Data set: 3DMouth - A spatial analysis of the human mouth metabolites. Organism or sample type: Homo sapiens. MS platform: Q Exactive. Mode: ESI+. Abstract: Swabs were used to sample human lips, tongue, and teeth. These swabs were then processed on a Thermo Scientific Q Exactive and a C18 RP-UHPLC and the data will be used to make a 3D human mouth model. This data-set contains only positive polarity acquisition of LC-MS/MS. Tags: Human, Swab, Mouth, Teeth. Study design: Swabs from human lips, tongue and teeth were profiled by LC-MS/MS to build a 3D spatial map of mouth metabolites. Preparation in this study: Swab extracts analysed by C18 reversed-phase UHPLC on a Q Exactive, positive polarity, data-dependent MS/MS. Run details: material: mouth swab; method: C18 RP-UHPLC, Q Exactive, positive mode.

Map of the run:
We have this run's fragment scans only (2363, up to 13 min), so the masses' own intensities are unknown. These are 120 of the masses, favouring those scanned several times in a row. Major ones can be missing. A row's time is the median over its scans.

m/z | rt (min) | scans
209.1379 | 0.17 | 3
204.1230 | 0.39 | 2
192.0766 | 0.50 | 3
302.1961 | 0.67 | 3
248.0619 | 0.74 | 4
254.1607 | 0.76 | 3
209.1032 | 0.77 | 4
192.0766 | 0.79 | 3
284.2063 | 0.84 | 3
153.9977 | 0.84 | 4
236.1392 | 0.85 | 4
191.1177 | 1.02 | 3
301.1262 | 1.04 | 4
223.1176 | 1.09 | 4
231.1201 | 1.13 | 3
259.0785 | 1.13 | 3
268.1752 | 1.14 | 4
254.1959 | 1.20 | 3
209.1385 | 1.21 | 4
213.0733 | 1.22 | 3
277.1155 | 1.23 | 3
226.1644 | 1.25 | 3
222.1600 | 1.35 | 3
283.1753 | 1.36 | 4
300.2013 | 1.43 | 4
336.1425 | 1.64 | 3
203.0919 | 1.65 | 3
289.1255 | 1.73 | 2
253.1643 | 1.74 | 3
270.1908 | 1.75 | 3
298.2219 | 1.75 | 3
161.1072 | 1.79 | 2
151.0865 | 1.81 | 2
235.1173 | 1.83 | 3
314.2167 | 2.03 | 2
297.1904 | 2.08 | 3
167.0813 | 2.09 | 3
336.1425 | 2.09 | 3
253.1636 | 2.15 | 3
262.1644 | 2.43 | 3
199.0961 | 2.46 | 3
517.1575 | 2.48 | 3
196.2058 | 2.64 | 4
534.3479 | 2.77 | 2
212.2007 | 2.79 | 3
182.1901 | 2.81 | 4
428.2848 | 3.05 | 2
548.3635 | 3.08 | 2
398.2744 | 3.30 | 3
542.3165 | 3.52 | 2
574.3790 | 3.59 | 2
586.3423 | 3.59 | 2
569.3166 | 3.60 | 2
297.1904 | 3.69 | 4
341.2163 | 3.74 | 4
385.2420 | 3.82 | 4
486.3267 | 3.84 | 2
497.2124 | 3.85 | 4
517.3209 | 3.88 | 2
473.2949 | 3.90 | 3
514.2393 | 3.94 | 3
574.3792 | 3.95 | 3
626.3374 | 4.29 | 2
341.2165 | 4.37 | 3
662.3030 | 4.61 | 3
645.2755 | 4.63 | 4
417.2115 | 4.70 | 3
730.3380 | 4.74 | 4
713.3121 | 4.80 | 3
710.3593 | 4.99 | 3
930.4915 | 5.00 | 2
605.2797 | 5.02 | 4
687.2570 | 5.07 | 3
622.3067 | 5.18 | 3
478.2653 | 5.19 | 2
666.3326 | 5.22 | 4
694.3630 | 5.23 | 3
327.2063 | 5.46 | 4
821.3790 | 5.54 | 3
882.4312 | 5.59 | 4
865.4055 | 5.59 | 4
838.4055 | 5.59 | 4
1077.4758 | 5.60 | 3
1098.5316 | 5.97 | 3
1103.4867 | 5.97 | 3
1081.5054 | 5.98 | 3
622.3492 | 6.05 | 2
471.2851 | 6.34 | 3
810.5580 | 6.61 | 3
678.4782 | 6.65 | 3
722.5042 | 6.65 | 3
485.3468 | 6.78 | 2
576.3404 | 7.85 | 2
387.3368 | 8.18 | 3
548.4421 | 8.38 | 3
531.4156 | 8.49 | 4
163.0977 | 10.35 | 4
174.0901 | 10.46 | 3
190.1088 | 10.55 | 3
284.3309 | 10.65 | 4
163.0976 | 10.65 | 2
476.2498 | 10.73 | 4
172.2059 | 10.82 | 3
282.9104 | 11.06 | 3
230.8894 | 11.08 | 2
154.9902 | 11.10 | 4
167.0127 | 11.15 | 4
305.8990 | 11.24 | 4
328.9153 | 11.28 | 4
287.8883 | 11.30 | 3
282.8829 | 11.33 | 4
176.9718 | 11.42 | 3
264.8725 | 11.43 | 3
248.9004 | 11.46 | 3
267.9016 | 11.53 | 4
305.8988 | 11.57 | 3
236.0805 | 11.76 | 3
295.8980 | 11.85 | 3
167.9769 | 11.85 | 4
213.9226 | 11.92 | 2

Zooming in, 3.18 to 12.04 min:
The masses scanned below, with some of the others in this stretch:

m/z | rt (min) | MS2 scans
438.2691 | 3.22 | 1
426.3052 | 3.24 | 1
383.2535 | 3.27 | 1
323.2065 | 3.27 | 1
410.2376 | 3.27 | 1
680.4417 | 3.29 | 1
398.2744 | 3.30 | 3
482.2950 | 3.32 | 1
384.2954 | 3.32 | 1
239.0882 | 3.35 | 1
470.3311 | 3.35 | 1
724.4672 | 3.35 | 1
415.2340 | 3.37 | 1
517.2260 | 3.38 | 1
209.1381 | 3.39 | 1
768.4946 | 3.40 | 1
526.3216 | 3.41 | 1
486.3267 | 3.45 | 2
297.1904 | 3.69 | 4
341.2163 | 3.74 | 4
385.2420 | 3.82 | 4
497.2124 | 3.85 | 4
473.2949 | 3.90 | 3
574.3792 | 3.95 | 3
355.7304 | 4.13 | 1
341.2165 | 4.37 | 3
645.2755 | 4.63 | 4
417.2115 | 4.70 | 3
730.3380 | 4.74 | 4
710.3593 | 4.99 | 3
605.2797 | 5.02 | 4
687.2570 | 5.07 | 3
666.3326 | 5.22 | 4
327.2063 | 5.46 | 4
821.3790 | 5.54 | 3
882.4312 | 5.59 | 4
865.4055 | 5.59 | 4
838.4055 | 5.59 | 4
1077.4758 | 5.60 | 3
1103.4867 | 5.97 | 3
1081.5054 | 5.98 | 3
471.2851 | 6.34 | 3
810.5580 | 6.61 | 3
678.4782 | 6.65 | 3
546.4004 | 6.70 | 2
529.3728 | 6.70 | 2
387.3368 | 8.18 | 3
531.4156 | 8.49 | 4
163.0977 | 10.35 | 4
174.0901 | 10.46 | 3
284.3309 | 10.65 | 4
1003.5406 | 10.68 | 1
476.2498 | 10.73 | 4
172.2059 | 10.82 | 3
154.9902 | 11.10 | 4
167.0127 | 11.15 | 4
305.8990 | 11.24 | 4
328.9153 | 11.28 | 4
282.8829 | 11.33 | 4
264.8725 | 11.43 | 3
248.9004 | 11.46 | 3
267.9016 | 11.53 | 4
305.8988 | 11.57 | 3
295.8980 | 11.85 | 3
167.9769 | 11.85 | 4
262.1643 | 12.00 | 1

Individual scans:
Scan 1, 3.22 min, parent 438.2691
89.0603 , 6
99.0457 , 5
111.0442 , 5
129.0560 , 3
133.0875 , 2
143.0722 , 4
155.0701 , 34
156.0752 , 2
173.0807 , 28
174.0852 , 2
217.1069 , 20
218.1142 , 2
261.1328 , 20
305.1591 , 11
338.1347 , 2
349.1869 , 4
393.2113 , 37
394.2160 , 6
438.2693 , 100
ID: Precursor loses C2H7N to 393.2113. Small ions: 129.0560 C6H9O3+, 89.0603 C4H9O2+. Formula candidates: C20H40NO9+, score 0.12.

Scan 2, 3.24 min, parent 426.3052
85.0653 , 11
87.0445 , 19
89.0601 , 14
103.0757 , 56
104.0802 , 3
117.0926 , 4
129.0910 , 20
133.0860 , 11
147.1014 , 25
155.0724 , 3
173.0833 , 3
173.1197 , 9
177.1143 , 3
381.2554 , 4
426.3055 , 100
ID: Small ions: 89.0601 C4H9O2+, 87.0445 C4H7O2+.

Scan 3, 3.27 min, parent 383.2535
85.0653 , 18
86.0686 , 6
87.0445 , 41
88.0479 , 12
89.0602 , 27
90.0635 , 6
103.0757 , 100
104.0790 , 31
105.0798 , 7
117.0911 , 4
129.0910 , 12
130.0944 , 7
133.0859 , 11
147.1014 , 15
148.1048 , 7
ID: Small ions: 89.0602 C4H9O2+, 87.0445 C4H7O2+.

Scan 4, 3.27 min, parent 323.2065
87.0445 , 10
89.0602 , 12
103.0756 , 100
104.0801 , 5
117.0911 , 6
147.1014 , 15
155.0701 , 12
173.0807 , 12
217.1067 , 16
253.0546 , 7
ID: Likely formula C15H30O7 ([M+H]+, ion C15H31O7+).
Assigned peaks: m/z 173.0807 C8H13O4+; m/z 147.1014 C7H15O3+; m/z 117.0911 C6H13O2+; m/z 103.0756 C5H11O2+; m/z 89.0602 C4H9O2+; m/z 87.0445 C4H7O2+

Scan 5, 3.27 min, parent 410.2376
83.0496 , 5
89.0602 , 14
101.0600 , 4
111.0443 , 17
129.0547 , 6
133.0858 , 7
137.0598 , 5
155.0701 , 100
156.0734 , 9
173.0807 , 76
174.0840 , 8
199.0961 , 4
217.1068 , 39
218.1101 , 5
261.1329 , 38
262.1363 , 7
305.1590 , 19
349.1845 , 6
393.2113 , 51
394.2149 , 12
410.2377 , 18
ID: Likely formula C18H32O9 ([M+NH4]+, ion C18H36NO9+).
Assigned peaks: m/z 410.2377 precursor; m/z 393.2113 C18H33O9+; m/z 305.1590 C14H25O7+; m/z 261.1329 C12H21O6+; m/z 217.1068 C10H17O5+; m/z 199.0961 C10H15O4+; m/z 173.0807 C8H13O4+; m/z 137.0598 C8H9O2+; m/z 129.0547 C6H9O3+; m/z 111.0443 C6H7O2+; m/z 101.0600 C5H9O2+; m/z 89.0602 C4H9O2+; m/z 83.0496 C5H7O+
Structure candidates for C18H32O9 [M+NH4]+, most likely first: O=C1CCCCC(=O)OCCOCCOCCOCCOCCOCCO1 (in silico) 12%; not listed 88%

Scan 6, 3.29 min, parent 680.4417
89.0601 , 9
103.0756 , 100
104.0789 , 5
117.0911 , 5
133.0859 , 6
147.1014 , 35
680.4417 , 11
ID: [M+NH4]+ of C30H62O15; best candidate, uncertain: COCCOCCOCCOCCOCCOCCOCCOCCOCCOCCOCCOCCOCCOCCOC.
Assigned peaks: m/z 680.4417 precursor; m/z 147.1014 C7H15O3+; m/z 117.0911 C6H13O2+; m/z 103.0756 C5H11O2+; m/z 89.0601 C4H9O2+
Structure candidates for C30H62O15 [M+NH4]+, most likely first: COCCOCCOCCOCCOCCOCCOCCOCCOCCOCCOCCOCCOCCOCCOC 60%; not listed 40%

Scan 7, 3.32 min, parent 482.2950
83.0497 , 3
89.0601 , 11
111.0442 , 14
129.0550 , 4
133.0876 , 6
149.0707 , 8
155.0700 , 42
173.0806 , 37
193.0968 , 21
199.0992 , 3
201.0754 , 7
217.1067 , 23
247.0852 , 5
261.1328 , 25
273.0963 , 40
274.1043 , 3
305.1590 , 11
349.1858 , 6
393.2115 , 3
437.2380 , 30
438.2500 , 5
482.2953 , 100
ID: Best ion formula, uncertain: C22H44NO10+.
Assigned peaks: m/z 482.2953 precursor; m/z 437.2380 C20H37O10+; m/z 393.2115 C18H33O9+; m/z 349.1858 C16H29O8+; m/z 305.1590 C14H25O7+; m/z 261.1328 C12H21O6+; m/z 247.0852 C13H13NO4+•; m/z 217.1067 C10H17O5+; m/z 201.0754 C9H13O5+; m/z 173.0806 C8H13O4+; m/z 129.0550 C6H9O3+; m/z 111.0442 C6H7O2+; m/z 89.0601 C4H9O2+; m/z 83.0497 C5H7O+

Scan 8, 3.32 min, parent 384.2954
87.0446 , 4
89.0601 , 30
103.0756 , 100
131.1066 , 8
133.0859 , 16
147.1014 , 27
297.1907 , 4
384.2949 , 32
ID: Likely formula C18H38O7 ([M+NH4]+, ion C18H42NO7+).
Assigned peaks: m/z 384.2949 precursor; m/z 297.1907 C13H29O7+; m/z 147.1014 C7H15O3+; m/z 131.1066 C7H15O2+; m/z 103.0756 C5H11O2+; m/z 89.0601 C4H9O2+; m/z 87.0446 C4H7O2+
Structure candidates for C18H38O7 [M+NH4]+, most likely first: CCCCCOCCOCCOCCOCCOCCOCCOC 18%; CCC(C)COCCOCCOCCOCCOCCOCCOC 14%; CC(C)OCCOCCOCCOCCOCCOCCOC(C)C 6%; COCCOCCOCCOCCOCCOCCOCCC(C)C 5%; not listed 57%

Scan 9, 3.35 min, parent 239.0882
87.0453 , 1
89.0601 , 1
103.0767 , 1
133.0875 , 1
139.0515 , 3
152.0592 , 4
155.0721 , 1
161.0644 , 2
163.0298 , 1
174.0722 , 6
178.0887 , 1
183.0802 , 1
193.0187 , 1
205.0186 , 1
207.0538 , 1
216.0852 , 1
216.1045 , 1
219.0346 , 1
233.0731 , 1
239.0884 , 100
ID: Ion formula C10H16NaO5+; adduct and structure open. Another ion of the same compound would help confirm this.

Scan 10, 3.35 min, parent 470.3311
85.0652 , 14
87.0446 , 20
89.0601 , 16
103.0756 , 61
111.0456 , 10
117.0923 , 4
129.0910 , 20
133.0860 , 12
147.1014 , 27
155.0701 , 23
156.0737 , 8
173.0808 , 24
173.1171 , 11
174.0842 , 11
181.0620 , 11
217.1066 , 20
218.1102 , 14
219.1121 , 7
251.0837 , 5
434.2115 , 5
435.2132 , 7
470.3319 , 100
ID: Small ions: 117.0923 C6H13O2+, 89.0601 C4H9O2+, 87.0446 C4H7O2+.

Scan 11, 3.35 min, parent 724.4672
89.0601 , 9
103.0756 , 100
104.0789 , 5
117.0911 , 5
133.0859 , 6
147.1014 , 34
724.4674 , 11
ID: [M+NH4]+ of C32H66O16; best candidate, uncertain: COCCOCCOCCOCCOCCOCCOCCOCCOCCOCCOCCOCCOCCOCCOCCOC.
Assigned peaks: m/z 724.4674 precursor; m/z 147.1014 C7H15O3+; m/z 117.0911 C6H13O2+; m/z 103.0756 C5H11O2+; m/z 89.0601 C4H9O2+
Structure candidates for C32H66O16 [M+NH4]+, most likely first: COCCOCCOCCOCCOCCOCCOCCOCCOCCOCCOCCOCCOCCOCCOCCOC 67%; not listed 33%

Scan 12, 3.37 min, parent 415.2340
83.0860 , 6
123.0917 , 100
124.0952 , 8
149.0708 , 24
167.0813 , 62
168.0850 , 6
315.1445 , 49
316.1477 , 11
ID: Best ion formula, uncertain: C22H31N4O4+.
Assigned peaks: m/z 315.1445 C16H19N4O3+; m/z 167.0813 C8H11N2O2+; m/z 149.0708 C8H9N2O+; m/z 123.0917 C7H11N2+; m/z 83.0860 C6H11+

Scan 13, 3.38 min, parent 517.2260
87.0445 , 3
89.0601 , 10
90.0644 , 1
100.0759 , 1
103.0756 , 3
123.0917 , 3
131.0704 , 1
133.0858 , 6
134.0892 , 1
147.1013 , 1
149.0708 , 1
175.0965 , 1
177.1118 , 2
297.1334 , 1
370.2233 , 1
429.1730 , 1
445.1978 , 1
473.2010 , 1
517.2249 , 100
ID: Small ions: 123.0917 C7H11N2+, 89.0601 C4H9O2+, 87.0445 C4H7O2+. Formula candidates: C19H37N2O14+, score 0.19.

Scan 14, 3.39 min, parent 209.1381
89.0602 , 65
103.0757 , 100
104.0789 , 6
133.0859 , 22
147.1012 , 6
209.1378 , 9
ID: Tentatively COCCOCCOCCOCCO or a related isomer (C9H20O5, [M+H]+).
Assigned peaks: m/z 209.1378 precursor; m/z 147.1012 C7H15O3+; m/z 103.0757 C5H11O2+; m/z 89.0602 C4H9O2+
Structure candidates for C9H20O5 [M+H]+, most likely first: COCCOCCOCCOCCO 49%; not listed 51%

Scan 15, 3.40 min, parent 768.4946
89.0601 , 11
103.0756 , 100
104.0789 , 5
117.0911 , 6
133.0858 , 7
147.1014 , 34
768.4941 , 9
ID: [M+NH4]+ of C34H70O17; best candidate, uncertain: COCCOCCOCCOCCOCCOCCOCCOCCOCCOCCOCCOCCOCCOCCOCCOCCOC.
Assigned peaks: m/z 768.4941 precursor; m/z 147.1014 C7H15O3+; m/z 117.0911 C6H13O2+; m/z 103.0756 C5H11O2+; m/z 89.0601 C4H9O2+
Structure candidates for C34H70O17 [M+NH4]+, most likely first: COCCOCCOCCOCCOCCOCCOCCOCCOCCOCCOCCOCCOCCOCCOCCOCCOC 64%; not listed 36%

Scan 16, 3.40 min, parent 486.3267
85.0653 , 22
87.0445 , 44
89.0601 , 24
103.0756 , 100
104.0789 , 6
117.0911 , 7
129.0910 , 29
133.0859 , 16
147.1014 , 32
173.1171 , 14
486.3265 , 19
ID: [M+NH4]+ of C22H44O10; best candidate, uncertain: C=CCOCCOCCOCCOCCOCCOCCOCCOCCOCCOC. Likely class: Organooxygen compounds.
Assigned peaks: m/z 486.3265 precursor; m/z 173.1171 C9H17O3+; m/z 147.1014 C7H15O3+; m/z 129.0910 C7H13O2+; m/z 117.0911 C6H13O2+; m/z 103.0756 C5H11O2+; m/z 89.0601 C4H9O2+; m/z 87.0445 C4H7O2+; m/z 85.0653 C5H9O+
Structure candidates for C22H44O10 [M+NH4]+, most likely first: C=CCOCCOCCOCCOCCOCCOCCOCCOCCOCCOC 61%; not listed 39%

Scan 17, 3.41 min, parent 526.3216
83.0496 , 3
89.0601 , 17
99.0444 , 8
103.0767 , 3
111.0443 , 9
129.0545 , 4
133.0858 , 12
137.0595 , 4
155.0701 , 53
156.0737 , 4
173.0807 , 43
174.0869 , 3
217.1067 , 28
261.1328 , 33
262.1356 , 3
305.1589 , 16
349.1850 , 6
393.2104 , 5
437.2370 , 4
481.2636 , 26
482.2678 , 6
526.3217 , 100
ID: Best ion formula, uncertain: C24H48NO11+.
Assigned peaks: m/z 526.3217 precursor; m/z 481.2636 C22H41O11+; m/z 437.2370 C20H37O10+; m/z 349.1850 C16H29O8+; m/z 305.1589 C14H25O7+; m/z 261.1328 C12H21O6+; m/z 217.1067 C10H17O5+; m/z 173.0807 C8H13O4+; m/z 137.0595 C8H9O2+; m/z 129.0545 C6H9O3+; m/z 111.0443 C6H7O2+; m/z 103.0767 C5H11O2+; m/z 99.0444 C5H7O2+; m/z 89.0601 C4H9O2+; m/z 83.0496 C5H7O+

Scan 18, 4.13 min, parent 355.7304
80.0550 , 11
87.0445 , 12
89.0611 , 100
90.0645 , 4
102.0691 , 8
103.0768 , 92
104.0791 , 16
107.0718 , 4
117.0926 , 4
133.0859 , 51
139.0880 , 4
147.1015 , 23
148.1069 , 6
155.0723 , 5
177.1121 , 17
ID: Small ions: 89.0611 C4H9O2+, 87.0445 C4H7O2+.

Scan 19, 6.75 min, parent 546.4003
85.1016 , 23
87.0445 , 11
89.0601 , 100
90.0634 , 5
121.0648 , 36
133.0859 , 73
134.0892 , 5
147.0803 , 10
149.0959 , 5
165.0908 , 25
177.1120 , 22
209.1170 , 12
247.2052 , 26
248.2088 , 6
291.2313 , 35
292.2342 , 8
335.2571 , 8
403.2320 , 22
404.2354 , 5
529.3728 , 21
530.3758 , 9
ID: Tentatively CCCCCCCCCc1ccc(OCCOCCOCCOCCOCCOCCOCCO)cc1 or a related isomer (C29H52O8, [M+NH4]+). Likely class: Benzene and substituted derivatives.
Assigned peaks: m/z 529.3728 C29H53O8+; m/z 403.2320 C20H35O8+; m/z 291.2313 C19H31O2+; m/z 247.2052 C17H27O+; m/z 209.1170 C12H17O3+; m/z 165.0908 C10H13O2+; m/z 149.0959 C10H13O+; m/z 147.0803 C10H11O+; m/z 121.0648 C8H9O+; m/z 87.0445 C4H7O2+; m/z 85.1016 C6H13+
Structure candidates for C29H52O8 [M+NH4]+, most likely first: CCCCCCCCCc1ccc(OCCOCCOCCOCCOCCOCCOCCO)cc1 22%; CCCCCCC(C)(C)c1ccc(OCCOCCOCCOCCOCCOCCOCCO)cc1 18%; not listed 60%

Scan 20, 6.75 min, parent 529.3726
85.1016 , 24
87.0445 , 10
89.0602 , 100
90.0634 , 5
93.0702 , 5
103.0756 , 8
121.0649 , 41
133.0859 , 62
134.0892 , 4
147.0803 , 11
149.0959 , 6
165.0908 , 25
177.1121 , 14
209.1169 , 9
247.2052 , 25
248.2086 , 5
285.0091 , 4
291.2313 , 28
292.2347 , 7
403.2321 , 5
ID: Appears at about the same time as scan 19, and together they fit one molecule, C29H52O8, as [M+NH4]+ there and [M+H]+ here. That would make the ion C29H53O8+.
Assigned peaks: m/z 403.2321 C20H35O8+; m/z 291.2313 C19H31O2+; m/z 247.2052 C17H27O+; m/z 209.1169 C12H17O3+; m/z 165.0908 C10H13O2+; m/z 149.0959 C10H13O+; m/z 147.0803 C10H11O+; m/z 121.0649 C8H9O+; m/z 103.0756 C5H11O2+; m/z 93.0702 C7H9+; m/z 87.0445 C4H7O2+; m/z 85.1016 C6H13+
Structure candidates for C29H52O8 [M+H]+, most likely first: CCCCCCCCCc1ccc(OCCOCCOCCOCCOCCOCCOCCO)cc1 22%; CCCCCCC(C)(C)c1ccc(OCCOCCOCCOCCOCCOCCOCCO)cc1 15%; not listed 63%

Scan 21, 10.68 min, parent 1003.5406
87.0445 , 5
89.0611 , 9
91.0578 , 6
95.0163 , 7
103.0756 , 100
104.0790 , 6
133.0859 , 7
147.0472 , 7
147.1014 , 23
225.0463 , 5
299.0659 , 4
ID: Small ions: 89.0611 C4H9O2+, 87.0445 C4H7O2+.

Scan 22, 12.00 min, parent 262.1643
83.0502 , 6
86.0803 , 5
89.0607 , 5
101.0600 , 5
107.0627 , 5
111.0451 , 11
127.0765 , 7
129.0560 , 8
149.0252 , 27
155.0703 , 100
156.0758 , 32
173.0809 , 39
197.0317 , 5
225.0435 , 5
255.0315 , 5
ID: Small ions: 129.0560 C6H9O3+, 127.0765 C7H11O2+, 83.0502 C5H7O+.

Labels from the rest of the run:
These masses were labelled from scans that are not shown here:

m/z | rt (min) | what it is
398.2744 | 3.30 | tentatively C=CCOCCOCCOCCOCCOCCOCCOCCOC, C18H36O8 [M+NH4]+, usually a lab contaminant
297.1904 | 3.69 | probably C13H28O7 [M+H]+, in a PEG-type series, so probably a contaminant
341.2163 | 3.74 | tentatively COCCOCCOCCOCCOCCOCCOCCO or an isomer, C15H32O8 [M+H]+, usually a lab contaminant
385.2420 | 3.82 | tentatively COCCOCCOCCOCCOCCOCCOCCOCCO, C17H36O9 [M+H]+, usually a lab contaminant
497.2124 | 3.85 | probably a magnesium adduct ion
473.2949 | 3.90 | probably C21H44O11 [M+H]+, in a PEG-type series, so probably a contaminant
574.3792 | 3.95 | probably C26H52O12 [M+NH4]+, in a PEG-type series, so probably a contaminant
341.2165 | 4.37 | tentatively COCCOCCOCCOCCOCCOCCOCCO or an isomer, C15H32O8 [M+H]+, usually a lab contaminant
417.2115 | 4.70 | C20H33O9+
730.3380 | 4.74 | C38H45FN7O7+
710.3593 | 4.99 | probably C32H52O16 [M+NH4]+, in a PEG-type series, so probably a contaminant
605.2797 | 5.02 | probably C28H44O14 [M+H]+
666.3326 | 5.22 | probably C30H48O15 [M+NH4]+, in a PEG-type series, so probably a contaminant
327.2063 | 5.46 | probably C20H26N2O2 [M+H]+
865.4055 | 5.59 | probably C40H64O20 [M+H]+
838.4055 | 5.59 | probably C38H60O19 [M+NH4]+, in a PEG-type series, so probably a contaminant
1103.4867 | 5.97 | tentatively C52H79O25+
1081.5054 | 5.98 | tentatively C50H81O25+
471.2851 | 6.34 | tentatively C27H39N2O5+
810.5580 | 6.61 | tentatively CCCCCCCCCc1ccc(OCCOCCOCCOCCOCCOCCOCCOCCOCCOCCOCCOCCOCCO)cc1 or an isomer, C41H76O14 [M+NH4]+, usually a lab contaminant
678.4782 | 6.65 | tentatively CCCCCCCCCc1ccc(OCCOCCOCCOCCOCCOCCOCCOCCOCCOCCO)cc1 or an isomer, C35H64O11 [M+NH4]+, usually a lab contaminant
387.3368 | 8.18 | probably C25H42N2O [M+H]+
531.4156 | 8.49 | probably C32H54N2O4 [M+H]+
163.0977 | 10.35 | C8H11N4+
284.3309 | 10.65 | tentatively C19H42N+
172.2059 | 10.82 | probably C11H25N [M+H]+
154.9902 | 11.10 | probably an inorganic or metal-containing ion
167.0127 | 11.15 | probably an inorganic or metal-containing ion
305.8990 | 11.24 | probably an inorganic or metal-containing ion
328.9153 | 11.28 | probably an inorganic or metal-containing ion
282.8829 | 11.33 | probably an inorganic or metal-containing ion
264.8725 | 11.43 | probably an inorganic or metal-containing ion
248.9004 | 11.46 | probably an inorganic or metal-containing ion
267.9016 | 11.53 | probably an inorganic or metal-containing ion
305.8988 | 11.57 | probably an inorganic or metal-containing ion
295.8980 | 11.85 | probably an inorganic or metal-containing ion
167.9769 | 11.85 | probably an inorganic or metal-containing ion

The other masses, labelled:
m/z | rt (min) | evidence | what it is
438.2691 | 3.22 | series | probably a PEG-type polymer or detergent, one of a series 44.026 Da apart in neutral mass
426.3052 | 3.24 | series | probably a PEG-type polymer or detergent, one of a series 44.026 Da apart in neutral mass
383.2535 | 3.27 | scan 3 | unlabelled
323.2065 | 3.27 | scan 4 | probably C15H30O7 [M+H]+
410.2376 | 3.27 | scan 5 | probably C18H32O9 [M+NH4]+, in a PEG-type series, so probably a contaminant
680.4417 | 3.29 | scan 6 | tentatively COCCOCCOCCOCCOCCOCCOCCOCCOCCOCCOCCOCCOCCOCCOC, C30H62O15 [M+NH4]+, usually a lab contaminant
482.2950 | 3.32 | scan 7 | tentatively C22H44NO10+, in a PEG-type series, so probably a contaminant
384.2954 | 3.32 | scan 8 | probably C18H38O7 [M+NH4]+
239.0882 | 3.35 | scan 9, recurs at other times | probably C10H16NaO5+ (perhaps background, or a peak's tail)
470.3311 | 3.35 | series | probably a PEG-type polymer or detergent, one of a series 44.026 Da apart in neutral mass
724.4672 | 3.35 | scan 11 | tentatively COCCOCCOCCOCCOCCOCCOCCOCCOCCOCCOCCOCCOCCOCCOCCOC, C32H66O16 [M+NH4]+, usually a lab contaminant
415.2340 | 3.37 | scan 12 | tentatively C22H31N4O4+
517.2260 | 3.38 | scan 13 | unlabelled
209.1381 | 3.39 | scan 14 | tentatively COCCOCCOCCOCCO or an isomer, C9H20O5 [M+H]+, usually a lab contaminant
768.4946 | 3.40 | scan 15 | tentatively COCCOCCOCCOCCOCCOCCOCCOCCOCCOCCOCCOCCOCCOCCOCCOCCOC, C34H70O17 [M+NH4]+, usually a lab contaminant
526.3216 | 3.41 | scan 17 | tentatively C24H48NO11+, in a PEG-type series, so probably a contaminant
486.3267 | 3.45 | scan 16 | tentatively C=CCOCCOCCOCCOCCOCCOCCOCCOCCOCCOC, C22H44O10 [M+NH4]+, usually a lab contaminant
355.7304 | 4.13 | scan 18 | unlabelled
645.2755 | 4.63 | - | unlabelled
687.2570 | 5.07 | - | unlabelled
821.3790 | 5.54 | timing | probably [M+H]+ of the molecule that gives 838.4055 (C38H60O19), in a PEG-type series, so probably a contaminant
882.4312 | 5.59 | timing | probably [M+NH4]+ of the molecule that gives 865.4055 (C40H64O20)
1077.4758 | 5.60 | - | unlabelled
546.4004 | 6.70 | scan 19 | tentatively CCCCCCCCCc1ccc(OCCOCCOCCOCCOCCOCCOCCO)cc1 or an isomer, C29H52O8 [M+NH4]+, usually a lab contaminant
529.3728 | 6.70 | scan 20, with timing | probably [M+H]+ of the molecule that gives 546.4004 (tentatively CCCCCCCCCc1ccc(OCCOCCOCCOCCOCCOCCOCCO)cc1 or an isomer), usually a lab contaminant
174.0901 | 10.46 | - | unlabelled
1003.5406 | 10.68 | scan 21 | unlabelled
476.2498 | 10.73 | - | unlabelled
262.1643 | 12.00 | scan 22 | unlabelled

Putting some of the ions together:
- At 5.59 min, 2 masses probably come from one molecule, C40H64O20: 865.4055 [M+H]+ and 882.4312 [M+NH4]+.
- At 5.59 min, 2 masses probably come from one molecule, C38H60O19, in a PEG-type series, so probably a contaminant: 838.4055 [M+NH4]+ and 821.3790 [M+H]+.
- At 6.70 min, 2 masses probably come from one molecule, tentatively CCCCCCCCCc1ccc(OCCOCCOCCOCCOCCOCCOCCO)cc1 or an isomer (C29H52O8), usually a lab contaminant: 546.4004 [M+NH4]+ and 529.3728 [M+H]+.